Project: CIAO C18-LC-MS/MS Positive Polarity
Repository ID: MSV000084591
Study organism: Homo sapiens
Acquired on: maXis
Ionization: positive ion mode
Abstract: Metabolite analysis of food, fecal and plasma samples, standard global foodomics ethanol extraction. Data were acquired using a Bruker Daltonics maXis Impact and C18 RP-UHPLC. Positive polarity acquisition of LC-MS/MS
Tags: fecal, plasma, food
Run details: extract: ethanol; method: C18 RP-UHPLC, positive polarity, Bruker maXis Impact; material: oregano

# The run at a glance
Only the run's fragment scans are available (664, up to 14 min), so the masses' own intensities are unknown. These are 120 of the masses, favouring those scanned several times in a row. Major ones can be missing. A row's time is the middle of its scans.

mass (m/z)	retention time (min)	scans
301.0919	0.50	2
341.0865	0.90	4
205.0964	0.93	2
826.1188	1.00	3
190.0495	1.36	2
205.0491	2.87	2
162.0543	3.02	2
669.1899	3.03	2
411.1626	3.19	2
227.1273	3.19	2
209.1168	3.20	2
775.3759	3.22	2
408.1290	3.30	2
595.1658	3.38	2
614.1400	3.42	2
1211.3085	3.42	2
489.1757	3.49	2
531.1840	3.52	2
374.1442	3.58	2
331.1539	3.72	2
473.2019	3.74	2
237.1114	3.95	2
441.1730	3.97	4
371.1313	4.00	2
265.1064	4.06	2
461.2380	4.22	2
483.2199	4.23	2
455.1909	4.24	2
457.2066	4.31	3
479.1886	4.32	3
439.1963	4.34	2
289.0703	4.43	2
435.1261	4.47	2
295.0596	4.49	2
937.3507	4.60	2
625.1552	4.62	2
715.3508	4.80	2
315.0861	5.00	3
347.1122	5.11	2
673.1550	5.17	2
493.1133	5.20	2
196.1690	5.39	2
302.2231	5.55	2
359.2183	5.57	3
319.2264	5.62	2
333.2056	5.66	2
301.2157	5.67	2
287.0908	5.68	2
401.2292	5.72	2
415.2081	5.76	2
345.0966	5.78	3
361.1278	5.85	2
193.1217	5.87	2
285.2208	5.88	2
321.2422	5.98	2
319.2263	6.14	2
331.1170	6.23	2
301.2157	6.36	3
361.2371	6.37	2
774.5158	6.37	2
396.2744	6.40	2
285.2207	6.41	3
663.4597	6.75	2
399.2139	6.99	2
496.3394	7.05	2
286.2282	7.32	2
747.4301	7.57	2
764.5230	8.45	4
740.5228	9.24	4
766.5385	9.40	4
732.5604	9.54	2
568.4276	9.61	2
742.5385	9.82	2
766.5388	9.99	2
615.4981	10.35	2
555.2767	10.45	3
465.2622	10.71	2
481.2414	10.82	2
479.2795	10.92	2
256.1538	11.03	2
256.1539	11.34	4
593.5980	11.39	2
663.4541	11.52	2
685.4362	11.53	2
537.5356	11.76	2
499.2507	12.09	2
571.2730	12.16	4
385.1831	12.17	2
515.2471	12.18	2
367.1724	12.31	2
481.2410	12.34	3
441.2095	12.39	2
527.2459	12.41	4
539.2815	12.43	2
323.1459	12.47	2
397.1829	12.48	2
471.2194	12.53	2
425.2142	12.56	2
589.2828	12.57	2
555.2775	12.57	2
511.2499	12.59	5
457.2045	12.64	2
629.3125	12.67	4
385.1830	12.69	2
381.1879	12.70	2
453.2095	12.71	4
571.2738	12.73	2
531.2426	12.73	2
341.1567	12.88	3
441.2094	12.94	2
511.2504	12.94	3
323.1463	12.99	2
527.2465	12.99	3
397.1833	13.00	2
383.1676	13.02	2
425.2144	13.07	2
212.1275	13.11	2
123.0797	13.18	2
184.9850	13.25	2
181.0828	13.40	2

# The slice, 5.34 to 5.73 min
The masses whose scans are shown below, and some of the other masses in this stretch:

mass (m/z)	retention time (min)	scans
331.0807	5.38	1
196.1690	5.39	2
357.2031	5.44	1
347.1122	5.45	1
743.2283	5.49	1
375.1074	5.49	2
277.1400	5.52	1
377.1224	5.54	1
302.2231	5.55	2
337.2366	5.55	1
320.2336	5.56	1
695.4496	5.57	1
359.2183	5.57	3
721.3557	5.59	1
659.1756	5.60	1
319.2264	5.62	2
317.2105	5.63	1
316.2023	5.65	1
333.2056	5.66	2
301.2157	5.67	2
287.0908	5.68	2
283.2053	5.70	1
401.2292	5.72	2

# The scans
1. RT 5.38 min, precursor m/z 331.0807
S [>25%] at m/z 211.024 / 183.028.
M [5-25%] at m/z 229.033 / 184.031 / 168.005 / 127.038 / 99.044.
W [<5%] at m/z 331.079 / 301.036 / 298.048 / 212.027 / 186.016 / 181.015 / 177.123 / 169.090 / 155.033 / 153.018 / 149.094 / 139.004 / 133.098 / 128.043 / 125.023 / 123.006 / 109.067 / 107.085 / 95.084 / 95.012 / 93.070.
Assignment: Ion formula C17H15O7+; adduct and structure open. Confidence 0.98.
Fragment ions:
  99.044 = C5H7O2+
  127.038 = C6H7O3+
  183.028 = C8H7O5+
  211.024 = C9H7O6+
  229.033 = C9H9O7+
  331.079 = C17H15O7+ precursor

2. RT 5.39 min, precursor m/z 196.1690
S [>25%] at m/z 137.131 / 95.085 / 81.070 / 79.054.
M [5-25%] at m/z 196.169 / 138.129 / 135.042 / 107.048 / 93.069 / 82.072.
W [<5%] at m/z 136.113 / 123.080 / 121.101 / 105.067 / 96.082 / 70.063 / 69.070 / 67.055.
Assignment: Ion formula C12H22NO+; adduct and structure open. Confidence 1.00.
Fragment ions:
  69.070 = C5H9+
  79.054 = C6H7+
  81.070 = C6H9+
  93.069 = C7H9+
  95.085 = C7H11+
  107.048 = C7H7O+
  137.131 = C10H17+ (C2H5NO lost)
  196.169 = C12H22NO+ precursor

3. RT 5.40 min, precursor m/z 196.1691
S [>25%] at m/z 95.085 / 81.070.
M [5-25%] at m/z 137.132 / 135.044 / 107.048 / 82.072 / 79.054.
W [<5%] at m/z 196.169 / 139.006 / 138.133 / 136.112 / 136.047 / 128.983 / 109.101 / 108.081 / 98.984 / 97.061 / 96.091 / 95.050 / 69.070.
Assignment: Formula candidates: C12H22NO+, score 0.82. Assuming C12H22NO+: fragments: 137.132 C10H17+, 107.048 C7H7O+, 95.085 C7H11+, 81.070 C6H9+, 79.054 C6H7+.

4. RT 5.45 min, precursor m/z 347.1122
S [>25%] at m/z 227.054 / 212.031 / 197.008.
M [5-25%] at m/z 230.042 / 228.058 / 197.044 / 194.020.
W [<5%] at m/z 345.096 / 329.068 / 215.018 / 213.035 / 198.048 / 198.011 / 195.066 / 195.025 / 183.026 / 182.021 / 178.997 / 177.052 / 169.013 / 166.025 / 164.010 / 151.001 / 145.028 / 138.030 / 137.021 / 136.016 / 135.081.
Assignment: Tentative composition C18H19O7+. Confidence 0.54.
Fragment ions:
  169.013 = C7H5O5+
  197.008 = C8H5O6+
  197.044 = C9H9O5+
  212.031 = C9H8O6+•
  227.054 = C10H11O6+

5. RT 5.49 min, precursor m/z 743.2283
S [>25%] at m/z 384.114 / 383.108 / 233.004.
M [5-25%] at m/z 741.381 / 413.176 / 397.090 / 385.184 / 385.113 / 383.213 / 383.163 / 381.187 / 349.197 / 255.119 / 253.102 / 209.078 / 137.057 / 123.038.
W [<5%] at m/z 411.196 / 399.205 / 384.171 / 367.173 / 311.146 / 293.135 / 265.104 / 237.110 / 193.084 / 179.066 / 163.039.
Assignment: Tentative composition C38H40NaO14+. Confidence 0.68.
Fragment ions:
  179.066 = C8H12NaO3+
  193.084 = C9H14NaO3+
  209.078 = C9H14NaO4+
  233.004 = C9H6NaO6+
  253.102 = C20H13+
  255.119 = C11H20NaO5+
  349.197 = C18H30NaO5+
  381.187 = C18H30NaO7+
  383.163 = C26H23O3+
  385.113 = C17H21O10+
  385.184 = C19H29O8+

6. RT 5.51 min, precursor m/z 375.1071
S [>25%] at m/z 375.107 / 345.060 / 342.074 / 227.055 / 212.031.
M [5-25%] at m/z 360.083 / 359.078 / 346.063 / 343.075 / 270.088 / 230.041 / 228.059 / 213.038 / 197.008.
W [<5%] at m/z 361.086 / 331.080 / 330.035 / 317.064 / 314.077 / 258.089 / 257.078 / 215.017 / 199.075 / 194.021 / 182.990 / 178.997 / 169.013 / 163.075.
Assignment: Tentatively skullcapflavone II, COc1cccc(O)c1-c1cc(=O)c2c(O)c(OC)c(OC)c(OC)c2o1 or a related isomer (C19H18O8, [M+H]+). Confidence 0.52.
Candidates for C19H18O8 [M+H]+, with the chance of each:
  skullcapflavone II, COc1cccc(O)c1-c1cc(=O)c2c(O)c(OC)c(OC)c(OC)c2o1: 25%
  something else: 75%
Fragment ions:
  197.008 = C8H5O6+
  212.031 = C9H8O6+•
  213.038 = C9H9O6+
  227.055 = C10H11O6+
  345.060 = C17H13O8+ (C2H6 lost)
  360.083 = C18H16O8+•
  375.107 = C19H19O8+ precursor

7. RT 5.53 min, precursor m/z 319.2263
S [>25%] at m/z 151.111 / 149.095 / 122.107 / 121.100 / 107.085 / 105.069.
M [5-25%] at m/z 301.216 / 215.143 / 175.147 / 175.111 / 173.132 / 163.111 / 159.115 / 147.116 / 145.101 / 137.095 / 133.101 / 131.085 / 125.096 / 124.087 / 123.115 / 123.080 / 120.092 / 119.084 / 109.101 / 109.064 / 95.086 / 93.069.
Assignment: Level 3: related to the [M+H]+ ion of 7-ethenyl-1,4a,7-trimethyl-6-oxo-2,3,4,8,8a,9,10,10a-octahydrophenanthrene-1-carboxylic acid, C=CC1(C)CC2CCC3C(C)(C(=O)O)CCCC3(C)C2=CC1=O, with +H2 (+2.0157 Da). Ion C20H31O3+, neutral C20H30O3. The scaffold is a hypothesis.
Fragment ions:
  93.069 = C7H9+
  95.086 = C7H11+
  105.069 = C8H9+
  107.085 = C8H11+
  109.064 = C7H9O+
  109.101 = C8H13+
  119.084 = C9H11+
  121.100 = C9H13+
  123.080 = C8H11O+
  123.115 = C9H15+
  125.096 = C8H13O+
  131.085 = C10H11+
  133.101 = C10H13+
  137.095 = C9H13O+
  145.101 = C11H13+
  147.116 = C11H15+
  149.095 = C10H13O+
  151.111 = C10H15O+
  159.115 = C12H15+
  163.111 = C11H15O+
  173.132 = C13H17+
  175.111 = C12H15O+
  175.147 = C13H19+
  215.143 = C15H19O+

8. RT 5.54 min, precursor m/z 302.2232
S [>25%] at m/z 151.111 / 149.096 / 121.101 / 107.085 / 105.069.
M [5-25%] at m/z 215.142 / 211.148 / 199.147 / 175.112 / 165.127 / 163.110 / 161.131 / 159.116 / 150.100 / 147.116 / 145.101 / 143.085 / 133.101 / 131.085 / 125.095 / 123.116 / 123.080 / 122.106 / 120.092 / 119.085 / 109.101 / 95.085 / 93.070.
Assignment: Formula candidates: C16H33NO2P+, score 0.26. Low-mass fragments fit 159.116 C12H15+, 147.116 C11H15+, 145.101 C11H13+, 143.085 C11H11+, 133.101 C10H13+, 131.085 C10H11+, 123.116 C9H15+, 121.101 C9H13+, 119.085 C9H11+, 109.101 C8H13+, 107.085 C8H11+, 105.069 C8H9+, 95.085 C7H11+, 93.070 C7H9+.

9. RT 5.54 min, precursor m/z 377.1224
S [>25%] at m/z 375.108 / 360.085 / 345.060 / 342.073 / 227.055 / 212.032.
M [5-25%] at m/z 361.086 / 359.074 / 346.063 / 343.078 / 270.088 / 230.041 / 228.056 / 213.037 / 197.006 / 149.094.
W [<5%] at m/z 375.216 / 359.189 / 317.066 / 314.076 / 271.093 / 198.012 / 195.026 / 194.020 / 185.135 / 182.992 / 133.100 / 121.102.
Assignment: Tentative composition C19H21O8+.

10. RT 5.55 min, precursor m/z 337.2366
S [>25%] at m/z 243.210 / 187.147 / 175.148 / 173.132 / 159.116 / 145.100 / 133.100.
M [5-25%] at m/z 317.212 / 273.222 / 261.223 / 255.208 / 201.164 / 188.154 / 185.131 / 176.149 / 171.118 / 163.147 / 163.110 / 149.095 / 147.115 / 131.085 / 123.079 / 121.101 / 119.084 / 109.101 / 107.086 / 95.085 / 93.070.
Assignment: Likely formula C20H32O4 ([M+H]+, ion C20H33O4+). Confidence 0.83.
Fragment ions:
  93.070 = C7H9+
  95.085 = C7H11+
  109.101 = C8H13+
  119.084 = C9H11+
  121.101 = C9H13+
  131.085 = C10H11+
  133.100 = C10H13+
  145.100 = C11H13+
  147.115 = C11H15+
  149.095 = C10H13O+
  159.116 = C12H15+
  163.147 = C12H19+
  173.132 = C13H17+
  175.148 = C13H19+
  185.131 = C14H17+
  187.147 = C14H19+
  243.210 = C18H27+ (C2H6O4 lost)

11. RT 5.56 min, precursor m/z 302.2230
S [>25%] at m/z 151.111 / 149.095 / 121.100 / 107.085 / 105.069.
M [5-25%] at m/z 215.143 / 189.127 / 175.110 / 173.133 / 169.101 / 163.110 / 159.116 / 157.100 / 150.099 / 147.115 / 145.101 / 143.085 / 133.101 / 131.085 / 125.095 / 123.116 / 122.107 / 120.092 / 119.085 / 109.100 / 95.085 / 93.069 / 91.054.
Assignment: Formula candidates: C16H33NO2P+, score 0.22; C18H28N3O+, score 0.09. Low-mass fragments fit 169.101 C13H13+, 159.116 C12H15+, 157.100 C12H13+, 147.115 C11H15+, 145.101 C11H13+, 143.085 C11H11+, 133.101 C10H13+, 131.085 C10H11+, 123.116 C9H15+, 121.100 C9H13+, 119.085 C9H11+, 109.100 C8H13+, 107.085 C8H11+, 105.069 C8H9+, 95.085 C7H11+, 93.069 C7H9+, 91.054 C7H7+.

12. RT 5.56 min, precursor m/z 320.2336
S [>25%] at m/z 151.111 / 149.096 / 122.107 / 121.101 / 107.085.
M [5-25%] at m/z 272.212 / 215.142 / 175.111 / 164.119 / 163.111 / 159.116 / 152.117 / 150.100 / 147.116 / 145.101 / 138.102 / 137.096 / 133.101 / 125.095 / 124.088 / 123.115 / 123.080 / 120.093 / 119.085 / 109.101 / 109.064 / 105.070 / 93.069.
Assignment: Formula candidates: C18H30N3O2+, score 0.08. Low-mass fragments fit 159.116 C12H15+, 151.111 C10H15O+, 147.116 C11H15+, 145.101 C11H13+, 137.096 C9H13O+, 133.101 C10H13+, 121.101 C9H13+, 119.085 C9H11+, 109.101 C8H13+, 107.085 C8H11+, 105.070 C8H9+, 93.069 C7H9+.

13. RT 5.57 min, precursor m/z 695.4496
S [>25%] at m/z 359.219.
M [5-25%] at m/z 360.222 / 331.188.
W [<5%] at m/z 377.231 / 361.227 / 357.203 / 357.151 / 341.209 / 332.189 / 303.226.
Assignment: Elutes with scan 10, and the two masses fit one molecule, C20H32O4, as [M+H]+ there and [2M+Na]+ here. So this ion is probably C40H64NaO8+.

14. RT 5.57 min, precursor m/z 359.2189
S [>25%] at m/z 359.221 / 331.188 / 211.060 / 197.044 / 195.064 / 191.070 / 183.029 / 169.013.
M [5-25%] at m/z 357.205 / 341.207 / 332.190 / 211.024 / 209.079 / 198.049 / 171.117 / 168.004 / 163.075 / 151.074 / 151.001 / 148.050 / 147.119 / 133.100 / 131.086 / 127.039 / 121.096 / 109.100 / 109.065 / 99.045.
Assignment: Comes out with scan 10, and the two masses fit one molecule, C20H32O4, as [M+H]+ there and [M+Na]+ here. Going by this scan only: Precursor loses C2H4 to 331.188. Low-mass fragments fit 121.096 C4H13N2O2+, 109.100 C8H13+, 109.065 C7H9O+.

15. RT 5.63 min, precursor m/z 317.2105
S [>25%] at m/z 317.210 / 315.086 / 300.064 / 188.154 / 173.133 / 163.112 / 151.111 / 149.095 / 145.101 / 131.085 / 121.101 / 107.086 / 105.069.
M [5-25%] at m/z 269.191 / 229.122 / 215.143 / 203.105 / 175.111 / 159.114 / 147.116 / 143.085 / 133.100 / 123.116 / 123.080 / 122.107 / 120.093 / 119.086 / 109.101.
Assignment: Likely formula C20H28O3 ([M+H]+, ion C20H29O3+). Confidence 0.82.
Candidates for C20H28O3 [M+H]+, with the chance of each:
  C=CC1(C)CC2CCC3C(C)(C(=O)O)CCCC3(C)C2=CC1=O: 40%
  Cinerin i, CC=CCC1=C(C)C(OC(=O)C2C(C=C(C)C)C2(C)C)CC1=O: 25%
  C=C1C(=O)C23CCC4C(C)(C(=O)O)CCCC4(C)C2CCC1C3: 6%
  something else: 29%
Fragment ions:
  105.069 = C8H9+
  107.086 = C8H11+
  109.101 = C8H13+
  119.086 = C9H11+
  120.093 = C9H12+•
  121.101 = C9H13+
  123.080 = C8H11O+
  123.116 = C9H15+
  131.085 = C10H11+
  133.100 = C10H13+
  143.085 = C11H11+
  145.101 = C11H13+
  147.116 = C11H15+
  149.095 = C10H13O+
  151.111 = C10H15O+
  175.111 = C12H15O+
  188.154 = C14H20+•
  203.105 = C13H15O2+
  215.143 = C15H19O+
  229.122 = C15H17O2+ (C5H12O lost)
  317.210 = C20H29O3+ precursor

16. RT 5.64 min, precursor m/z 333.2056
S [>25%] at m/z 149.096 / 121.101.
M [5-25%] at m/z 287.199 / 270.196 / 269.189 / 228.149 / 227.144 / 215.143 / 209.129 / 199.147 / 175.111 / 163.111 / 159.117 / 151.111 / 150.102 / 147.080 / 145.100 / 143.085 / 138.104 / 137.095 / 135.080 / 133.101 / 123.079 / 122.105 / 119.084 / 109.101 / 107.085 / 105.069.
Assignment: Ion formula C20H29O4+; adduct and structure open. Confidence 1.00.
Fragment ions:
  105.069 = C8H9+
  107.085 = C8H11+
  109.101 = C8H13+
  119.084 = C9H11+
  121.101 = C9H13+
  123.079 = C8H11O+
  133.101 = C10H13+
  135.080 = C9H11O+
  137.095 = C9H13O+
  143.085 = C11H11+
  145.100 = C11H13+
  147.080 = C10H11O+
  149.096 = C10H13O+
  151.111 = C10H15O+
  159.117 = C12H15+
  163.111 = C11H15O+
  175.111 = C12H15O+
  199.147 = C15H19+
  215.143 = C15H19O+
  269.189 = C19H25O+ (CH2O2 + H2O lost)
  270.196 = C19H26O+•
  287.199 = C19H27O2+ (CH2O2 lost)

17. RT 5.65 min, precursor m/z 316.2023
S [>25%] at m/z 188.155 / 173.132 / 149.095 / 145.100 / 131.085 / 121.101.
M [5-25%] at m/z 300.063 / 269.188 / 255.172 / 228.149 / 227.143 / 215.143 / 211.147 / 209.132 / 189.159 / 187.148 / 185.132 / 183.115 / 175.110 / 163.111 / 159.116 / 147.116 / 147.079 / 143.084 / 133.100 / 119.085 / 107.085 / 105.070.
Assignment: Formula candidates: C16H31NO3P+, score 0.25; C18H26N3O2+, score 0.22. Low-mass fragments fit 173.132 C13H17+, 159.116 C12H15+, 147.116 C11H15+, 145.100 C11H13+, 143.084 C11H11+, 133.100 C10H13+, 131.085 C10H11+, 121.101 C9H13+, 119.085 C9H11+, 107.085 C8H11+, 105.070 C8H9+.

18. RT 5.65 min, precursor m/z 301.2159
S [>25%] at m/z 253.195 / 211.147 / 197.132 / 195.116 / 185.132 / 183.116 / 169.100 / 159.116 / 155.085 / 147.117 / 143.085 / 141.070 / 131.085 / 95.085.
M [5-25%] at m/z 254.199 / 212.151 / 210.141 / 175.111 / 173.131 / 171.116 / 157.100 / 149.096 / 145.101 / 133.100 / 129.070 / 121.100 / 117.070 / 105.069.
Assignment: Elutes with scan 7, and the two masses fit one molecule, C20H30O3, as [M+H]+ there and [M+H-H2O]+ here. That would make the ion C20H29O2+.
Fragment ions:
  95.085 = C7H11+
  105.069 = C8H9+
  117.070 = C9H9+
  121.100 = C9H13+
  129.070 = C10H9+
  131.085 = C10H11+
  133.100 = C10H13+
  141.070 = C11H9+
  143.085 = C11H11+
  145.101 = C11H13+
  147.117 = C11H15+
  149.096 = C10H13O+
  155.085 = C12H11+
  157.100 = C12H13+
  159.116 = C12H15+
  169.100 = C13H13+
  171.116 = C13H15+
  173.131 = C13H17+
  175.111 = C12H15O+
  183.116 = C14H15+
  185.132 = C14H17+
  197.132 = C15H17+
  210.141 = C16H18+•
  211.147 = C16H19+ (C4H10O2 lost)
  253.195 = C19H25+ (CH4O2 lost)

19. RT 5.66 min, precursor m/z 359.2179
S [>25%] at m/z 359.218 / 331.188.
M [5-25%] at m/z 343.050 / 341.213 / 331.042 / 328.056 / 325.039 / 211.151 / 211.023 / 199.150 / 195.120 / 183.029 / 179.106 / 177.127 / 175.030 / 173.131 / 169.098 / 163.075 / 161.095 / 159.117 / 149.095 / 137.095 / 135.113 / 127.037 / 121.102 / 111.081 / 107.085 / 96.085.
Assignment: Elutes with scan 10, and together they fit one molecule, C20H32O4, as [M+H]+ there and [M+Na]+ here. So this ion is probably C20H32NaO4+.
Candidates for C20H32O4 [M+Na]+, with the chance of each:
  Prostaglandin A1, CCCCCC(O)C=CC1C=CC(=O)C1CCCCCCC(=O)O: 38%
  PGB1, CCCCCC(O)C=CC1=C(CCCCCCC(=O)O)C(=O)CC1: 3%
  something else: 59%
Fragment ions:
  107.085 = C8H11+
  137.095 = C9H13O+
  149.095 = C10H13O+
  159.117 = C12H15+
  161.095 = C11H13O+
  163.075 = C10H11O2+
  173.131 = C13H17+
  177.127 = C12H17O+
  179.106 = C11H15O2+
  331.188 = C18H28NaO4+ (C2H4 lost)
  359.218 = C20H32NaO4+ precursor

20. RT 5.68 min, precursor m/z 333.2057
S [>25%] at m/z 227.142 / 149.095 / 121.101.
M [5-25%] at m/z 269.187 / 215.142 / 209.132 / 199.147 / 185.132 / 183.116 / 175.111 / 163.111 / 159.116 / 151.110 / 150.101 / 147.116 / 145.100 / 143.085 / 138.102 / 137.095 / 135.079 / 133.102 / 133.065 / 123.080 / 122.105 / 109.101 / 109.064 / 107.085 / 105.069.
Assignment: Ion formula C20H29O4+; adduct and structure open. Confidence 1.00.
Fragment ions:
  105.069 = C8H9+
  107.085 = C8H11+
  109.064 = C7H9O+
  109.101 = C8H13+
  121.101 = C9H13+
  123.080 = C8H11O+
  133.065 = C9H9O+
  135.079 = C9H11O+
  137.095 = C9H13O+
  143.085 = C11H11+
  145.100 = C11H13+
  147.116 = C11H15+
  149.095 = C10H13O+
  151.110 = C10H15O+
  159.116 = C12H15+
  163.111 = C11H15O+
  175.111 = C12H15O+
  183.116 = C14H15+
  185.132 = C14H17+
  199.147 = C15H19+
  215.142 = C15H19O+
  227.142 = C16H19O+

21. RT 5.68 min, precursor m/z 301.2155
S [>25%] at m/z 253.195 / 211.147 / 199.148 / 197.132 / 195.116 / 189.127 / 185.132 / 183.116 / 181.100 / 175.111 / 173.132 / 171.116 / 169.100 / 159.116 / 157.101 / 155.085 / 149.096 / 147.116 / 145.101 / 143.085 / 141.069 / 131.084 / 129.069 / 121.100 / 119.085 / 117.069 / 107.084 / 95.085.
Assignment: Elutes with scan 7, and the two masses fit one molecule, C20H30O3, as [M+H]+ there and [M+H-H2O]+ here. That would make the ion C20H29O2+.
Fragment ions:
  95.085 = C7H11+
  107.084 = C8H11+
  117.069 = C9H9+
  119.085 = C9H11+
  121.100 = C9H13+
  129.069 = C10H9+
  131.084 = C10H11+
  141.069 = C11H9+
  143.085 = C11H11+
  145.101 = C11H13+
  147.116 = C11H15+
  149.096 = C10H13O+
  155.085 = C12H11+
  157.101 = C12H13+
  159.116 = C12H15+
  169.100 = C13H13+
  171.116 = C13H15+
  173.132 = C13H17+
  175.111 = C12H15O+
  183.116 = C14H15+
  185.132 = C14H17+
  189.127 = C13H17O+
  197.132 = C15H17+
  199.148 = C15H19+
  211.147 = C16H19+ (C4H10O2 lost)
  253.195 = C19H25+ (CH4O2 lost)

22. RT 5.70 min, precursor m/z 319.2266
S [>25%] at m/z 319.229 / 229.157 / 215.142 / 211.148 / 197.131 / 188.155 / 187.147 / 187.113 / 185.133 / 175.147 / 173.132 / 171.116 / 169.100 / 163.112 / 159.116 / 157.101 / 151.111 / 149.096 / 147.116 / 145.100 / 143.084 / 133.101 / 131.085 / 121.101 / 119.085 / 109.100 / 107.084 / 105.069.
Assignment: Ion formula C20H31O3+; adduct and structure open. Confidence 0.99.
Fragment ions:
  105.069 = C8H9+
  109.100 = C8H13+
  119.085 = C9H11+
  121.101 = C9H13+
  131.085 = C10H11+
  133.101 = C10H13+
  143.084 = C11H11+
  145.100 = C11H13+
  147.116 = C11H15+
  149.096 = C10H13O+
  151.111 = C10H15O+
  157.101 = C12H13+
  159.116 = C12H15+
  169.100 = C13H13+
  171.116 = C13H15+
  173.132 = C13H17+
  175.147 = C13H19+
  185.133 = C14H17+
  187.147 = C14H19+
  188.155 = C14H20+•
  215.142 = C15H19O+
  229.157 = C16H21O+ (C4H10O2 lost)

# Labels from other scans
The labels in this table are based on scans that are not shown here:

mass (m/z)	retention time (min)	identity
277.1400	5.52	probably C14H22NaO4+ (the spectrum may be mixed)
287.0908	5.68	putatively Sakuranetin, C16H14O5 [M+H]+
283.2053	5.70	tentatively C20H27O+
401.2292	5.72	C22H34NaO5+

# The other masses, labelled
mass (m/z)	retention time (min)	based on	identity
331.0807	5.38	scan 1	C17H15O7+
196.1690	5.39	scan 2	C12H22NO+
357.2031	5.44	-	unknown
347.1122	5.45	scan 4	tentatively C18H19O7+
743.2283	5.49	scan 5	tentatively C38H40NaO14+
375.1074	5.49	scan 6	tentatively skullcapflavone II or an isomer, C19H18O8 [M+H]+
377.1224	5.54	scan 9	tentatively C19H21O8+
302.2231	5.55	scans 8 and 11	unknown
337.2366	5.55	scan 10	probably C20H32O4 [M+H]+
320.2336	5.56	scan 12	unknown
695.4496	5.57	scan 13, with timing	probably [2M+Na]+ of the molecule that gives 337.2366 (C20H32O4)
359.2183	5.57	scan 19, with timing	probably [M+Na]+ of the molecule that gives 337.2366 (C20H32O4)
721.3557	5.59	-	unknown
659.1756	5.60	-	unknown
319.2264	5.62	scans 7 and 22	probably C20H30O3 [M+H]+
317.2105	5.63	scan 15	probably C20H28O3 [M+H]+
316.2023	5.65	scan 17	unknown
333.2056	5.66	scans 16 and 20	C20H29O4+
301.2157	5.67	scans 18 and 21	C20H29O2+

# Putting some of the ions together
- At 5.55 min, 3 masses probably come from one molecule, C20H32O4: 337.2366 [M+H]+, 359.2183 [M+Na]+ and 695.4496 [2M+Na]+.